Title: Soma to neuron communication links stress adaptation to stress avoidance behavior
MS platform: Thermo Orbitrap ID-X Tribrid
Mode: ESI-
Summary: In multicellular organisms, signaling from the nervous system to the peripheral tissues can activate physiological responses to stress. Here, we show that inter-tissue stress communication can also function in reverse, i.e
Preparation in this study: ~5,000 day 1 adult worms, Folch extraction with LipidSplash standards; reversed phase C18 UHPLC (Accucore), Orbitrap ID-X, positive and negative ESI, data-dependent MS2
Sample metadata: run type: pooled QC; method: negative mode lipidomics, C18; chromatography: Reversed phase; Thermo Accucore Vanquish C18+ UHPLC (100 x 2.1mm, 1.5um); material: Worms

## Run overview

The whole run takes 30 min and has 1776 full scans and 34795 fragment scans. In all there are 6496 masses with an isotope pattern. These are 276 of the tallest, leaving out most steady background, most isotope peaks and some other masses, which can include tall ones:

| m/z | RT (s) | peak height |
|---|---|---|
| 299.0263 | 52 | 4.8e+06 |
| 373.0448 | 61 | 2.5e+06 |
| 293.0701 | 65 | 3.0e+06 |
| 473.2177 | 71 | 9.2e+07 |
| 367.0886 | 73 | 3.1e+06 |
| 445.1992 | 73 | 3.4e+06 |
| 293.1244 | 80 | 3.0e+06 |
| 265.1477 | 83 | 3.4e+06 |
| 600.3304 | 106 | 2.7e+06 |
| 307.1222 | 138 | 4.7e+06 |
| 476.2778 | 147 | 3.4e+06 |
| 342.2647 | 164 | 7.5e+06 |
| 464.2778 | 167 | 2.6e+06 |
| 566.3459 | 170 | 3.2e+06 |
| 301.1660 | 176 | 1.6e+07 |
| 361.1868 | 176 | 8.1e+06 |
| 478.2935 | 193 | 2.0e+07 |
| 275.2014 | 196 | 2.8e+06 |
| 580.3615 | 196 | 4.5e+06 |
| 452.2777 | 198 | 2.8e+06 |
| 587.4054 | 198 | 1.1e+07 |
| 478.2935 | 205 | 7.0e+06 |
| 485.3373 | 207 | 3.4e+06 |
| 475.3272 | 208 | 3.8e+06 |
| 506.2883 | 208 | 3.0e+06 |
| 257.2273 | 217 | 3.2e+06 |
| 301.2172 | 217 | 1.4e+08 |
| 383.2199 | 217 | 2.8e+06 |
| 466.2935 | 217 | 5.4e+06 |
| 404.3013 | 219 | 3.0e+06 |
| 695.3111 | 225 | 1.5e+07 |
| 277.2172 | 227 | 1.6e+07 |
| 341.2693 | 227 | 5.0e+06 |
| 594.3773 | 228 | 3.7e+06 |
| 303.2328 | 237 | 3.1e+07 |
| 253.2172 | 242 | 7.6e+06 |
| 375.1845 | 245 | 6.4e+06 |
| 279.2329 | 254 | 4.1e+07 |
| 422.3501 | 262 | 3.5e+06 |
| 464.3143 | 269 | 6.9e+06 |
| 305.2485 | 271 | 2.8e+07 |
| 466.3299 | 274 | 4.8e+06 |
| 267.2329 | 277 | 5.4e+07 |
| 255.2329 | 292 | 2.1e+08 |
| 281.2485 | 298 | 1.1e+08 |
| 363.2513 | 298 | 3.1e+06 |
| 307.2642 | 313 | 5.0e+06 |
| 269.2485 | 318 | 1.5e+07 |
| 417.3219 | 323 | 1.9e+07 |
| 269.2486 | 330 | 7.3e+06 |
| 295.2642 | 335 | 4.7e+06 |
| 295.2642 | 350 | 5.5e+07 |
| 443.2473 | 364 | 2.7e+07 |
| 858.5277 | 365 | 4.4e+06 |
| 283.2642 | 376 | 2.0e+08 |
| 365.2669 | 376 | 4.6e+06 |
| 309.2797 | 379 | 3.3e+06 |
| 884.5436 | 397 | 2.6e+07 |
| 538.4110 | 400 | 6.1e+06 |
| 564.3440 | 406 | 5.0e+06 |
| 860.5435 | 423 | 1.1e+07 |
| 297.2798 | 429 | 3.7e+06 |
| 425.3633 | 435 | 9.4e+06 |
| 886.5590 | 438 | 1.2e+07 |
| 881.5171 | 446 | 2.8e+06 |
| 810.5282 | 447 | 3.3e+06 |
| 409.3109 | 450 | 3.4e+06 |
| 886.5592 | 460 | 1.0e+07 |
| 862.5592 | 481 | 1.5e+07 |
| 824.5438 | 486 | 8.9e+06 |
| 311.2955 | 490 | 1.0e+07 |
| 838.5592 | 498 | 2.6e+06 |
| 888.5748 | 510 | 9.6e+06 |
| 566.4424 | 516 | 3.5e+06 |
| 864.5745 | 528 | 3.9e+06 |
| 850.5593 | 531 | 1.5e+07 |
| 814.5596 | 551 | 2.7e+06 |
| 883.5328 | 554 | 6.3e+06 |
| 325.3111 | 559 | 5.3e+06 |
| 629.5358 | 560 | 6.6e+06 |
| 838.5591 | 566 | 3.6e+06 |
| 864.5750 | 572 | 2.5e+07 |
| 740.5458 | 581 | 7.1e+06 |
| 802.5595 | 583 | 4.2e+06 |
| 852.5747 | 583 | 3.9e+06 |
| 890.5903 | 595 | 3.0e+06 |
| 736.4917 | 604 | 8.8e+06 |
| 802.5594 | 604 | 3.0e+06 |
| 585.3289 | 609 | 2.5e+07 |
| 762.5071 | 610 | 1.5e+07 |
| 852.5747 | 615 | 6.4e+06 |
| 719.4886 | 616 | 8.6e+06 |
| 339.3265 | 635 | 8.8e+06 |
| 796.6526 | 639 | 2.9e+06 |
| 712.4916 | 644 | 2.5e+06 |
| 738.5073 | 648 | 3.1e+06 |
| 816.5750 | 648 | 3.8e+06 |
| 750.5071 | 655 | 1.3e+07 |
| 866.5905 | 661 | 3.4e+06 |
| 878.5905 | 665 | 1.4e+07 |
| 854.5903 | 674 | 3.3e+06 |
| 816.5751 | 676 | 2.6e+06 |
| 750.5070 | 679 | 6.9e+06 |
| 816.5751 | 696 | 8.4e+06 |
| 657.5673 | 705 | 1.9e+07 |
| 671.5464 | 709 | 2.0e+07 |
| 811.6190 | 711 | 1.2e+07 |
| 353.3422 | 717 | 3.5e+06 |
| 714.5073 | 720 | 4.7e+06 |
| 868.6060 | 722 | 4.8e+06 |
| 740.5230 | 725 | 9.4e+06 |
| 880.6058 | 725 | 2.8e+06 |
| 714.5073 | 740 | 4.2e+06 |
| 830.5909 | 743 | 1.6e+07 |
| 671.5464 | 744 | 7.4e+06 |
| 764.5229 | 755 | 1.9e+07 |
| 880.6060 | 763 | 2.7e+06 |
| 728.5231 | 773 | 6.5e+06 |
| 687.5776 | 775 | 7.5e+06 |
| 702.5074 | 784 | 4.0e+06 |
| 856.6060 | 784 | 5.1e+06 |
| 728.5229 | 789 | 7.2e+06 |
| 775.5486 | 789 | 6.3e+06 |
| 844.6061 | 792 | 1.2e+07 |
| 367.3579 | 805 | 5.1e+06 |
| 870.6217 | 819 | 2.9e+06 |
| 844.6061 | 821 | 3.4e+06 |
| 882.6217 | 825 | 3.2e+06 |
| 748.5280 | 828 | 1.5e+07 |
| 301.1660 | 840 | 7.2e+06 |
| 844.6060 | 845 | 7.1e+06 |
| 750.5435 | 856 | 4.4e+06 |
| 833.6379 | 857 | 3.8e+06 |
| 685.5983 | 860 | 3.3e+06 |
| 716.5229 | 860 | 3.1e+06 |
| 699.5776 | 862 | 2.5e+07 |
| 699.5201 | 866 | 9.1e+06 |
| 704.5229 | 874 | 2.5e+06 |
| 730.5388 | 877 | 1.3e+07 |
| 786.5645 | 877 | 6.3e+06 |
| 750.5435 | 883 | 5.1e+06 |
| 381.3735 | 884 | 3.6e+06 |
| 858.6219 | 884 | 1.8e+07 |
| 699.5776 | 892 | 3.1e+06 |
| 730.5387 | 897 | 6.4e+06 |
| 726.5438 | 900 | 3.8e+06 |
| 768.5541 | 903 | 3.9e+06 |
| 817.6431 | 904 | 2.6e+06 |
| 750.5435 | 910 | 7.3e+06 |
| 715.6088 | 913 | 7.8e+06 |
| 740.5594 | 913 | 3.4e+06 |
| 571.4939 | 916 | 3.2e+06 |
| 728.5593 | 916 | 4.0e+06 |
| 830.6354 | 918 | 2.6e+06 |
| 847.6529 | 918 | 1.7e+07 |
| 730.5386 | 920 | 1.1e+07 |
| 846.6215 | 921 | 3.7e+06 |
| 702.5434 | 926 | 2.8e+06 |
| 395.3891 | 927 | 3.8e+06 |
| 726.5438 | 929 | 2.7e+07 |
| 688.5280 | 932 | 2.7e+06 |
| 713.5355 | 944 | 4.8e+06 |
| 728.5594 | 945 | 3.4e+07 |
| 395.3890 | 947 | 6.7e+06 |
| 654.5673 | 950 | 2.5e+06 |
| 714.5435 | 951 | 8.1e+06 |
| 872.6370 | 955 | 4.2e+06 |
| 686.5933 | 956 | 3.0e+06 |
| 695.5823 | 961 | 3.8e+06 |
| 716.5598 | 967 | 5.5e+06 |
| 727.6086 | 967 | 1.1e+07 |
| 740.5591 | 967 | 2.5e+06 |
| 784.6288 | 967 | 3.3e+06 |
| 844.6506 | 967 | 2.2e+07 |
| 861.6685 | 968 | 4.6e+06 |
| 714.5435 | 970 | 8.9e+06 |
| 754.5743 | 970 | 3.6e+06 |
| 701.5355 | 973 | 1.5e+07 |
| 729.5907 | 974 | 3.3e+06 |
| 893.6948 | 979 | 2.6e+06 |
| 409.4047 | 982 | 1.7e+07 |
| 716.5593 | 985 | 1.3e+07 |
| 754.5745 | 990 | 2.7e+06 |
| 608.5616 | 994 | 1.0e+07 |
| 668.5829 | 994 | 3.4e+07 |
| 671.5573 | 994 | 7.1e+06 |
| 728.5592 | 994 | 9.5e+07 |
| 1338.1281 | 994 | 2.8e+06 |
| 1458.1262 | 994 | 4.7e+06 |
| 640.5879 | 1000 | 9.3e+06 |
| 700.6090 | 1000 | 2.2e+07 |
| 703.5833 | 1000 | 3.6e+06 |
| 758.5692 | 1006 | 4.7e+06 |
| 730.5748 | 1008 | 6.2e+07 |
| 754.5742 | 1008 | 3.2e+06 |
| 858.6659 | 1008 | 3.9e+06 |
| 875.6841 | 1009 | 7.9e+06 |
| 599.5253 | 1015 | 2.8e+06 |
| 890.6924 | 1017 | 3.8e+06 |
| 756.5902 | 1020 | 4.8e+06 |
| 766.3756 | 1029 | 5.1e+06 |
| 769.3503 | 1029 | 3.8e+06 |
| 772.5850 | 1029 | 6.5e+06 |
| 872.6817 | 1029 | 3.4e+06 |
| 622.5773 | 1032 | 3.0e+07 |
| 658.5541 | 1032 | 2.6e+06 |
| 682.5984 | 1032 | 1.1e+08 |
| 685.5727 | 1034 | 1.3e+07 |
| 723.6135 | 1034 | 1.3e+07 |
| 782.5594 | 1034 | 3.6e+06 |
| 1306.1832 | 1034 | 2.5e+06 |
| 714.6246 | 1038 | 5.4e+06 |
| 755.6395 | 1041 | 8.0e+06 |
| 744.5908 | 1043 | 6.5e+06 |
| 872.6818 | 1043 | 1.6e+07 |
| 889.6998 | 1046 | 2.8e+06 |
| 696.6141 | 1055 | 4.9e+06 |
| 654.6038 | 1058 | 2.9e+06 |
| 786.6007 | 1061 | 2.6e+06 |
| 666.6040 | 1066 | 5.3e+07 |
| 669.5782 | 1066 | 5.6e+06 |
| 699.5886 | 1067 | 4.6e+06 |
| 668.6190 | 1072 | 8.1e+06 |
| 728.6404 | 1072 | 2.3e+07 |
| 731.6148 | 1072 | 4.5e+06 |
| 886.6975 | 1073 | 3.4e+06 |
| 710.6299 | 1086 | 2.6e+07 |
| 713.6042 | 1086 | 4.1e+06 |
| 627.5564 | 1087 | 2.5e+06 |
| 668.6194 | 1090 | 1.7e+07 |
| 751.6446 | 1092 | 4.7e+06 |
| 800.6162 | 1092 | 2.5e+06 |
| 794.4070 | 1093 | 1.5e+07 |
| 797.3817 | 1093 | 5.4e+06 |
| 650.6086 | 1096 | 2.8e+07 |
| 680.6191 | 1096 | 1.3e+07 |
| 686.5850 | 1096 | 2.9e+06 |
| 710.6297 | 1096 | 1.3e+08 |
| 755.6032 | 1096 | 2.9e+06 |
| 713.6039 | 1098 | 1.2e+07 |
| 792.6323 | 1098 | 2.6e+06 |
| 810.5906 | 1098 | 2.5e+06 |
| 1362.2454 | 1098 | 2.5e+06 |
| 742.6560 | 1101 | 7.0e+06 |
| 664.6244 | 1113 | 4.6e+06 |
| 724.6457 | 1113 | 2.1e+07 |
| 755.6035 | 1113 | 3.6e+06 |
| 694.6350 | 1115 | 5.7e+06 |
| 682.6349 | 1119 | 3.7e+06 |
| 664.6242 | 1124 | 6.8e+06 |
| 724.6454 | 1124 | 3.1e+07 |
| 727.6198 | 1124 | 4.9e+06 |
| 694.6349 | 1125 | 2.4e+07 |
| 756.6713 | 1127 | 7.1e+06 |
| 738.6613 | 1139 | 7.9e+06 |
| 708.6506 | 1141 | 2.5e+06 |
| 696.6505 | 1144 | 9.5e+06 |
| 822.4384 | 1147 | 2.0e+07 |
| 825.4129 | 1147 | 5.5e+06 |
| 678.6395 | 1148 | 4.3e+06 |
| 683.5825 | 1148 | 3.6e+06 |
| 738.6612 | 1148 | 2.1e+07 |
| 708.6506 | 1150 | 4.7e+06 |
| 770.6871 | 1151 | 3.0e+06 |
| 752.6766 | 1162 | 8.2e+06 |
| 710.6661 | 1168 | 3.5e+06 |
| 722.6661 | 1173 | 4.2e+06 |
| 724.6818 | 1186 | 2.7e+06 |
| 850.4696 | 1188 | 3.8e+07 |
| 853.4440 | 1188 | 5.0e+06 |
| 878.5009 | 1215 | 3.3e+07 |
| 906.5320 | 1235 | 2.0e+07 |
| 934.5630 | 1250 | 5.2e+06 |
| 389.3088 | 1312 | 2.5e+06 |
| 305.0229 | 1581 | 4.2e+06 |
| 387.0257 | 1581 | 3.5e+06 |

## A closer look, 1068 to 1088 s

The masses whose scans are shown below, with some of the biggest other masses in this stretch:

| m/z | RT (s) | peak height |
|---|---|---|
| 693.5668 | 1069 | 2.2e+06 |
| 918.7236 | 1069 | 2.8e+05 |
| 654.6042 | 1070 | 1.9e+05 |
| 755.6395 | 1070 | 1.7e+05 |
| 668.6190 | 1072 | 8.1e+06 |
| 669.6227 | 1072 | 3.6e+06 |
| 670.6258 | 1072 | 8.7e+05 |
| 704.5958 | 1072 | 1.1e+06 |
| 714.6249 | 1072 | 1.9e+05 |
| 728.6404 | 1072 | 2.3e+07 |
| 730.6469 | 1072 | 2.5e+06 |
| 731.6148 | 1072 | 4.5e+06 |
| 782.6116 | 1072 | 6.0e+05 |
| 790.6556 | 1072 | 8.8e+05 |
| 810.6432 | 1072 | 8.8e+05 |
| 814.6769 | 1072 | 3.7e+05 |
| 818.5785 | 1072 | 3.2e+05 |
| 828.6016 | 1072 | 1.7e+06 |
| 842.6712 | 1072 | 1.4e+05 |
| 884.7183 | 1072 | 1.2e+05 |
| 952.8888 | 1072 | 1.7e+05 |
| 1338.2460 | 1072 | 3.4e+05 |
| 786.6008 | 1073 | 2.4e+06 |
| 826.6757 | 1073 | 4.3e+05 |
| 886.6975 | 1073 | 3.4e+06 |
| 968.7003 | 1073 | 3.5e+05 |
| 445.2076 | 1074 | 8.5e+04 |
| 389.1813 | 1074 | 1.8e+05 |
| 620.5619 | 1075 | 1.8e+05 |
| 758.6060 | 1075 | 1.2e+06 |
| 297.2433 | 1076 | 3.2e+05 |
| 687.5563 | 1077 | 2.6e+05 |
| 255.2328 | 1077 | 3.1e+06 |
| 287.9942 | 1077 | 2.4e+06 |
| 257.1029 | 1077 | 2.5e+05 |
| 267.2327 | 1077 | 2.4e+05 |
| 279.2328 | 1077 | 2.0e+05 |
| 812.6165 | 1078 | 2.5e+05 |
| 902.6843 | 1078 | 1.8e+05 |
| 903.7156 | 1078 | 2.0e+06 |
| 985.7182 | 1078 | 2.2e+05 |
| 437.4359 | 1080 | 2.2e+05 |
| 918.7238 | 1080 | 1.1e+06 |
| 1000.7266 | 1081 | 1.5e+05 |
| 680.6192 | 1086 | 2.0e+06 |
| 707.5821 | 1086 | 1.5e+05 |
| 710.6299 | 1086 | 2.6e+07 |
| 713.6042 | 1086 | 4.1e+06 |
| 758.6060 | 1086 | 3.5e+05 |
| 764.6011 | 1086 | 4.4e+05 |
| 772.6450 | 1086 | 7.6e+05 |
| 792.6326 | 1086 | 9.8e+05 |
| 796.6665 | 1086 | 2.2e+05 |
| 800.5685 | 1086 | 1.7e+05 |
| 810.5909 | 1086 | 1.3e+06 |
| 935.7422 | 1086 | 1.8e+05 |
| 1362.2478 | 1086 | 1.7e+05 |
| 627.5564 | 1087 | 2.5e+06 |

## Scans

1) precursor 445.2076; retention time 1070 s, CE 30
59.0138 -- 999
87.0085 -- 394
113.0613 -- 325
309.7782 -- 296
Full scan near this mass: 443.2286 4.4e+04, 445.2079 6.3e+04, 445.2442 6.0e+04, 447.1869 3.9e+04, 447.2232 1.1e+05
Ion formula probably C21H33O10-. Confidence 0.57.
Peak assignments: 59.0138: C2H3O2- | 87.0085: C3H3O3- | 113.0613: C6H9O2-

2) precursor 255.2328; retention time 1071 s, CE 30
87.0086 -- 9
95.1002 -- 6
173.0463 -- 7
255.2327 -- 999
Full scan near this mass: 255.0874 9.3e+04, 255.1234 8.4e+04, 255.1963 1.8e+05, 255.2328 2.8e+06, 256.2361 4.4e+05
Ion formula probably C16H31O2-. A better scan would help confirm this.

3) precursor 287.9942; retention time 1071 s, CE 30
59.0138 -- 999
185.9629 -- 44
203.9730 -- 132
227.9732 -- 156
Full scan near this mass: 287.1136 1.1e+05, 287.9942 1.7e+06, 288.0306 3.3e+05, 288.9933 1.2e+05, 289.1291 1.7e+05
Precursor loses C2H4O2 to 227.9732. Candidate ion formulas, none certain: C8H8N3O5P2- 0.66; C6H11NO8PS- 0.14. Top candidate: [M-H]- of C8H9N3O5P2. If C8H8N3O5P2-: assigned ions: 227.9732 C6H4N3O3P2-, 203.9730 C4H4N3O3P2-, 59.0138 C2H3O2-.

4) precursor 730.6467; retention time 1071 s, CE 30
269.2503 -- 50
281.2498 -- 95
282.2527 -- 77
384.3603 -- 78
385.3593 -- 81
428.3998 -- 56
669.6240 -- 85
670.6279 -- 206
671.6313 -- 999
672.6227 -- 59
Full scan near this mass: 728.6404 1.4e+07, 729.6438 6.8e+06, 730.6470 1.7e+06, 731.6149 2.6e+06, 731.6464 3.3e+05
Ion formula probably C43H86NO7-. The selected precursor is its M+2 isotope peak.

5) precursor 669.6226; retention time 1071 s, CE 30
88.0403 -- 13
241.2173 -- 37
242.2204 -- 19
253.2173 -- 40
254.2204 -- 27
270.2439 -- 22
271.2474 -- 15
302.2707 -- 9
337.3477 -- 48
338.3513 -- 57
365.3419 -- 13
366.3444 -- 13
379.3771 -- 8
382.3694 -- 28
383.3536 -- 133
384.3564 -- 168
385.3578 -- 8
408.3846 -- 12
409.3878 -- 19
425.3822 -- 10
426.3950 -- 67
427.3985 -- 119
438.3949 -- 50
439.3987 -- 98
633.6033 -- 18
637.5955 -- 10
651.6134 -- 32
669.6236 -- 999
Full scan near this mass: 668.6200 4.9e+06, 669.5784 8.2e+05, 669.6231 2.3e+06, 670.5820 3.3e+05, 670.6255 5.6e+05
The ion is C41H82NO5-. The selected precursor is its M+1 isotope peak.

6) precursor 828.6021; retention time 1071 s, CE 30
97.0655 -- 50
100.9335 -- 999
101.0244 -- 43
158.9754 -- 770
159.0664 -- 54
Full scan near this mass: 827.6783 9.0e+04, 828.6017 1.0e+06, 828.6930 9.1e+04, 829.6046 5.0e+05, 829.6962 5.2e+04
Unknown.

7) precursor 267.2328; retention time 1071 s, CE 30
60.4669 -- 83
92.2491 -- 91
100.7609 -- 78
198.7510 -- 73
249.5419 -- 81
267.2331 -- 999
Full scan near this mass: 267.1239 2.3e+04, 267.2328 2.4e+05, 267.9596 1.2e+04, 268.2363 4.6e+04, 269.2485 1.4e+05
Ion formula probably C17H31O2-. A better scan would help confirm this.

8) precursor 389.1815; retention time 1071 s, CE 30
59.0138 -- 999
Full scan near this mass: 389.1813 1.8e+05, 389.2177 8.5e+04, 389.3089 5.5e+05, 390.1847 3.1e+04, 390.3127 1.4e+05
Ion formula probably C18H29O9-. Confidence 0.72. The spectrum may be mixed.
Peak assignments: 59.0138: C2H3O2-

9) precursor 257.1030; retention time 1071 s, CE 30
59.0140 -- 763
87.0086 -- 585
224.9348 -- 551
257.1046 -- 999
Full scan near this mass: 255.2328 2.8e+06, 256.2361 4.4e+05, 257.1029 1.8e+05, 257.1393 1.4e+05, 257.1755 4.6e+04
Ion formula probably C12H17O6-. Confidence 0.87. The spectrum may be mixed.
Peak assignments: 59.0140: C2H3O2- | 87.0086: C3H3O3- | 257.1046: C12H17O6- precursor

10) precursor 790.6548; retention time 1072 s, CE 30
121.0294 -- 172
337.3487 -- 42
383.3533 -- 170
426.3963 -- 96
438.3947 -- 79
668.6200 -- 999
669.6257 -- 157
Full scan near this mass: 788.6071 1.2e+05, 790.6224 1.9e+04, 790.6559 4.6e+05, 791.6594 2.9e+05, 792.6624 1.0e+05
Ion formula probably C48H88NO7-. Confidence 0.85.
Peak assignments: 121.0294: C7H5O2- | 383.3533: C24H47O3- | 426.3963: C26H52NO3- | 438.3947: C27H52NO3- | 668.6200: C41H82NO5-

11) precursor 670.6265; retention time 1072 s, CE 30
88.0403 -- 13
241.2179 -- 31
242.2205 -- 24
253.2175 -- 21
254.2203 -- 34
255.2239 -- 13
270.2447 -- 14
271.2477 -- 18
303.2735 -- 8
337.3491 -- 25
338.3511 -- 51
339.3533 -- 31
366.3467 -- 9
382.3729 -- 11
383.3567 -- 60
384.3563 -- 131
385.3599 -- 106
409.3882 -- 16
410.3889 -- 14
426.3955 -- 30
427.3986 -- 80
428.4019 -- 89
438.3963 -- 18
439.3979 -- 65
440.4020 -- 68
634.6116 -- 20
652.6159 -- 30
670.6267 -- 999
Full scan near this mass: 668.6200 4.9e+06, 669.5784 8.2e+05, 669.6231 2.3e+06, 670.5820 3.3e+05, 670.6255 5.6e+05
Precursor loses H2O to 652.6159.

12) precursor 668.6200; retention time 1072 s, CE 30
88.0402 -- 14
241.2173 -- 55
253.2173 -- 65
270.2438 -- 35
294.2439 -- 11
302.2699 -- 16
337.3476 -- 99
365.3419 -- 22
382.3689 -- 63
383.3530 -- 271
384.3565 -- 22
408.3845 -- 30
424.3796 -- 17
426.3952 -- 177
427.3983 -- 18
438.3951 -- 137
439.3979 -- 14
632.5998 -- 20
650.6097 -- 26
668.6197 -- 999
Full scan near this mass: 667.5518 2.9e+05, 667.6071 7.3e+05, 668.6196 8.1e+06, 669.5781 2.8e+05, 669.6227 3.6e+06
The ion is C41H82NO5-. Confidence 1.00.
Peak assignments: 88.0402: C3H6NO2- | 241.2173: C15H29O2- | 253.2173: C16H29O2- | 270.2438: C16H32NO2- | 294.2439: C18H32NO2- | 302.2699: C17H36NO3- | 337.3476: C23H45O- | 365.3419: C24H45O2- | 382.3689: C24H48NO2- | 383.3530: C24H47O3- | 408.3845: C26H50NO2- | 424.3796: C26H50NO3- | 426.3952: C26H52NO3- | 438.3951: C27H52NO3- | 632.5998: C41H78NO3- (2 H2O lost) | 650.6097: C41H80NO4- (H2O lost) | 668.6197: C41H82NO5- precursor

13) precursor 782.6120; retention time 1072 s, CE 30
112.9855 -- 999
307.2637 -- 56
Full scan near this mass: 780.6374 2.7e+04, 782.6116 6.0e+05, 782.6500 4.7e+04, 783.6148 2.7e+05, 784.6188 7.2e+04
Appears at about the same time as scan 12, and the two masses fit one molecule, C41H83NO5, as [M-H]- there and [M+CF3COO]- here. Likely the lipid Cer 41:0;O4 (C41H83NO5, [M+CF3COO]-). Another ion of the same compound would help confirm this. Confidence 0.86.
Peak assignments: 112.9855: C2F3O2- | 307.2637: C20H35O2-

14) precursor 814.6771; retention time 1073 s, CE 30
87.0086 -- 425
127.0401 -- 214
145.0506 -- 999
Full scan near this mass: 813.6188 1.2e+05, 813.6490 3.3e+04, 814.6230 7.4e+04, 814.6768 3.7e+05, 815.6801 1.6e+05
Unassigned.

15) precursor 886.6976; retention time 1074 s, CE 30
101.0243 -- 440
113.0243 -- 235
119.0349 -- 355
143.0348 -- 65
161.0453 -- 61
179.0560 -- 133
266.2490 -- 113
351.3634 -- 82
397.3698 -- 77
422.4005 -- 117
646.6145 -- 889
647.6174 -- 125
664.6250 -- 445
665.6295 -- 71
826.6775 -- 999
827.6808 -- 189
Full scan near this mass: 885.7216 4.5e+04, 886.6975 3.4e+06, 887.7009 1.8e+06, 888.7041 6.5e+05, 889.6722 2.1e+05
Likely formula C48H93NO9 ([M+CH3COO]-, ion C50H96NO11-). Confidence 0.98.
Peak assignments: 101.0243: C4H5O3- | 113.0243: C5H5O3- | 119.0349: C4H7O4- | 143.0348: C6H7O4- | 161.0453: C6H9O5- | 179.0560: C6H11O6- | 266.2490: C17H32NO- | 351.3634: C24H47O- | 397.3698: C25H49O3- | 422.4005: C27H52NO2- | 646.6145: C42H80NO3- | 664.6250: C42H82NO4- | 826.6775: C48H92NO9- (C2H4O2 lost)

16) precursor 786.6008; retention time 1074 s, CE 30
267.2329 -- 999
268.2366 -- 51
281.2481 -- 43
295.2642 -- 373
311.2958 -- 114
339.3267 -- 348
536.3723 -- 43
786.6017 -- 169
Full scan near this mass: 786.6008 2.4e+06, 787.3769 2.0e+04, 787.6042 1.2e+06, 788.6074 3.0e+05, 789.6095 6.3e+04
[M-H]- of PE 17:1_22:0, C44H86NO8P (rule-based lipid annotation).
Peak assignments: 267.2329: C17H31O2- | 281.2481: C18H33O2- | 295.2642: C19H35O2- | 311.2958: C20H39O2- | 339.3267: C22H43O2- | 536.3723: C27H55NO7P- | 786.6017: C44H85NO8P- precursor

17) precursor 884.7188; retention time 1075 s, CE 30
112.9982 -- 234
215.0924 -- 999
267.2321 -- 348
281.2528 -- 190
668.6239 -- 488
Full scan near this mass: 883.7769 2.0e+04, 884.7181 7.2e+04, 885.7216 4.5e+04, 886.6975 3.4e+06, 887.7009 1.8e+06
Tentatively the lipid HexCer 44:1;O2 (C50H97NO8, [M+HCOO]-). Confidence 0.66.
Peak assignments: 215.0924: C10H15O5- | 267.2321: C17H31O2-

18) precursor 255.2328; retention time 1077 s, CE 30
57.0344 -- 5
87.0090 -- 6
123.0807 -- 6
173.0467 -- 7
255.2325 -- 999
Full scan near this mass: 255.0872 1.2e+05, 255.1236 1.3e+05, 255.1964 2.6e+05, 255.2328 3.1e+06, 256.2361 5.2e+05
Ion formula probably C16H31O2-.

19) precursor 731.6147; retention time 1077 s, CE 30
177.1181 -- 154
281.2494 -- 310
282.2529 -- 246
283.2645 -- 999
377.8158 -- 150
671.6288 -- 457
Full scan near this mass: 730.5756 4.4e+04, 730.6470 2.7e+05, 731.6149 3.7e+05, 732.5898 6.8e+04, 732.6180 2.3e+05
Comes out with scan 13, and the two masses fit one molecule, C41H83NO5, as [M+CF3COO]- there and [M+NO3]- here. Going by this scan only: Candidate ion formulas, none certain: C41H83N2O8- 0.57. Top candidate: [M+CH3COO]- of C39H80N2O6. If C41H83N2O8-: peaks explained: 283.2645 C18H35O2-, 281.2494 C18H33O2-.

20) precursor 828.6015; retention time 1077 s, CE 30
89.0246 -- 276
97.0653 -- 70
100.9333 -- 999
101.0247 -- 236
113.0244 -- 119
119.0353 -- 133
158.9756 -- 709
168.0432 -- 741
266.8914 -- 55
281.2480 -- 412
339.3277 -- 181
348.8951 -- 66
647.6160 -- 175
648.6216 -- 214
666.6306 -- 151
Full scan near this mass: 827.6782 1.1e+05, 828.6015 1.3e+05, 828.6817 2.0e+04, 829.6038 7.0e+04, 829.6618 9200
No confident match or formula.

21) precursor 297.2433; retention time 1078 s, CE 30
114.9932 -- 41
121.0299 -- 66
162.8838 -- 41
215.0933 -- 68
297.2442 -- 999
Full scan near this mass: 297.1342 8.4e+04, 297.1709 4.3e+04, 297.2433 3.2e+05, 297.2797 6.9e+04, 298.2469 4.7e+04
The ion is C18H33O3-. A better scan would help confirm this.

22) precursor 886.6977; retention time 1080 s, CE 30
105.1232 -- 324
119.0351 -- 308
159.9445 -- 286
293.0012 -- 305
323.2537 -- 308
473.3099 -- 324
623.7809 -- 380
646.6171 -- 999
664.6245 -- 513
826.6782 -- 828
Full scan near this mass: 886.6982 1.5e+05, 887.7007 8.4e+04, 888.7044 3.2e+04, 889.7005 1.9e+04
The ion is C50H96NO11-.

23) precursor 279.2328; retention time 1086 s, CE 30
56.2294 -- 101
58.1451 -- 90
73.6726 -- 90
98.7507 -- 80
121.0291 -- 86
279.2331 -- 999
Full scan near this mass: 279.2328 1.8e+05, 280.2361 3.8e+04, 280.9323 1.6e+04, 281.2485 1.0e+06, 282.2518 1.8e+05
The ion is C18H31O2-. Another ion of the same compound would help confirm this.

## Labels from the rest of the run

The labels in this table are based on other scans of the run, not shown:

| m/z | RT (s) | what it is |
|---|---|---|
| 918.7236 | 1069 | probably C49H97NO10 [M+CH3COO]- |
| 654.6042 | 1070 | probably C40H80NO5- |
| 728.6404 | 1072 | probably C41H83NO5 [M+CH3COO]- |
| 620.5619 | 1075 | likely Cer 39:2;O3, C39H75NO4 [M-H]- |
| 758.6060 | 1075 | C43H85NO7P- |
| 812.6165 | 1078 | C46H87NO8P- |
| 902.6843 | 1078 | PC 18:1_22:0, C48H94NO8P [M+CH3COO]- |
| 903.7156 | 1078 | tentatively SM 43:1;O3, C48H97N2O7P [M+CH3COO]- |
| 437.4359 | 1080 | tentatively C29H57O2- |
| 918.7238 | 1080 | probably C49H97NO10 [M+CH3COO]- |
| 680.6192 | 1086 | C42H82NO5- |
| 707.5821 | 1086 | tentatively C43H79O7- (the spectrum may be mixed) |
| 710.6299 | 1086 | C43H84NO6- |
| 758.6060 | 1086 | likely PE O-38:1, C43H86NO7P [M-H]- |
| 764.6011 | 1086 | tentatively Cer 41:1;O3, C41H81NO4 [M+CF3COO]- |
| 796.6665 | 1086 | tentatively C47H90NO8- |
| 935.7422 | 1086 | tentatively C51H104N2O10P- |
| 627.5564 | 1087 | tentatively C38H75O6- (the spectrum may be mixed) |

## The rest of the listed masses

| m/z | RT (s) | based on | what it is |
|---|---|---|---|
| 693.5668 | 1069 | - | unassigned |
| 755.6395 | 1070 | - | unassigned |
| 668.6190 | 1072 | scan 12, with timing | probably [M-H]- of the molecule that gives 782.6116 (likely Cer 41:0;O4) |
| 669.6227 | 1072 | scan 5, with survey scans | probably an isotope peak of 668.6190 |
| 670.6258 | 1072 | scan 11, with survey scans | probably an isotope peak of 668.6190 |
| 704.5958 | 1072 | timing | probably [M+Cl]- of the molecule that gives 782.6116 (likely Cer 41:0;O4) |
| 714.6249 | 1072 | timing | probably [M+HCOO]- of the molecule that gives 782.6116 (likely Cer 41:0;O4) |
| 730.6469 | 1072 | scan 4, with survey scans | probably an isotope peak of 728.6404 |
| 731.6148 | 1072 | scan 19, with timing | probably [M+NO3]- of the molecule that gives 782.6116 (likely Cer 41:0;O4) |
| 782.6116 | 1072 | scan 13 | likely Cer 41:0;O4, C41H83NO5 [M+CF3COO]- |
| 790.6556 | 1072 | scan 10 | tentatively C48H88NO7- |
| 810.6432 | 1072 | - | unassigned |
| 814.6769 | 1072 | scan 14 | unassigned |
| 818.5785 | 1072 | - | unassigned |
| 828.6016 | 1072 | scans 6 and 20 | unassigned |
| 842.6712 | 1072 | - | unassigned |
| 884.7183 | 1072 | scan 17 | tentatively HexCer 44:1;O2, C50H97NO8 [M+HCOO]- |
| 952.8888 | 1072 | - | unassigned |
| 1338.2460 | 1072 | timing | probably [2M-H]- of the molecule that gives 782.6116 (likely Cer 41:0;O4) |
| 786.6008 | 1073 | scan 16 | PE 17:1_22:0, C44H86NO8P [M-H]- |
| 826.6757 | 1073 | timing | probably [M-H]- of the molecule that gives 886.6975 (C48H93NO9) |
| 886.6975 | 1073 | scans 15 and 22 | probably C48H93NO9 [M+CH3COO]- |
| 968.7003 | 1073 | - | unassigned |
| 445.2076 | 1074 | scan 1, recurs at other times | tentatively C21H33O10- (perhaps background, or a peak's tail) |
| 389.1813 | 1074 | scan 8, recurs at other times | tentatively C18H29O9- (the spectrum may be mixed) (perhaps background, or a peak's tail) |
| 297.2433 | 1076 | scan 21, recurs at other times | probably C18H33O3- (perhaps background, or a peak's tail) |
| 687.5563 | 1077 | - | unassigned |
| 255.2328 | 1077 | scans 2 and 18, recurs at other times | tentatively C16H31O2- (perhaps background, or a peak's tail) |
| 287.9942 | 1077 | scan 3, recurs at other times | unassigned (perhaps background, or a peak's tail) |
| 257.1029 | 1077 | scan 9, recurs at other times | tentatively C12H17O6- (the spectrum may be mixed) (perhaps background, or a peak's tail) |
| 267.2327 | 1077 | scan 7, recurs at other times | tentatively C17H31O2- (perhaps background, or a peak's tail) |
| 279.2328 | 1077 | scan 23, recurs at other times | probably C18H31O2- (perhaps background, or a peak's tail) |
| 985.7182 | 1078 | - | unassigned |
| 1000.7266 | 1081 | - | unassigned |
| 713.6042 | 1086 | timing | probably [M+NO3]- of the molecule that gives 764.6011 (tentatively Cer 41:1;O3) |
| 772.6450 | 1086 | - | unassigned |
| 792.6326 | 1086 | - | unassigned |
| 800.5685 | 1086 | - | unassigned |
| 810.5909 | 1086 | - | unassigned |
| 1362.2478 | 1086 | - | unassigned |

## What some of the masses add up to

- At 1072 s, 6 masses probably come from one molecule, likely Cer 41:0;O4 (C41H83NO5): 782.6116 [M+CF3COO]-, 668.6190 [M-H]-, 714.6249 [M+HCOO]-, 704.5958 [M+Cl]-, 731.6148 [M+NO3]- and 1338.2460 [2M-H]-.
- At 1073 s, 2 masses probably come from one molecule, C48H93NO9: 886.6975 [M+CH3COO]- and 826.6757 [M-H]-.
- At 1086 s, 2 masses probably come from one molecule, tentatively Cer 41:1;O3 (C41H81NO4): 764.6011 [M+CF3COO]- and 713.6042 [M+NO3]-.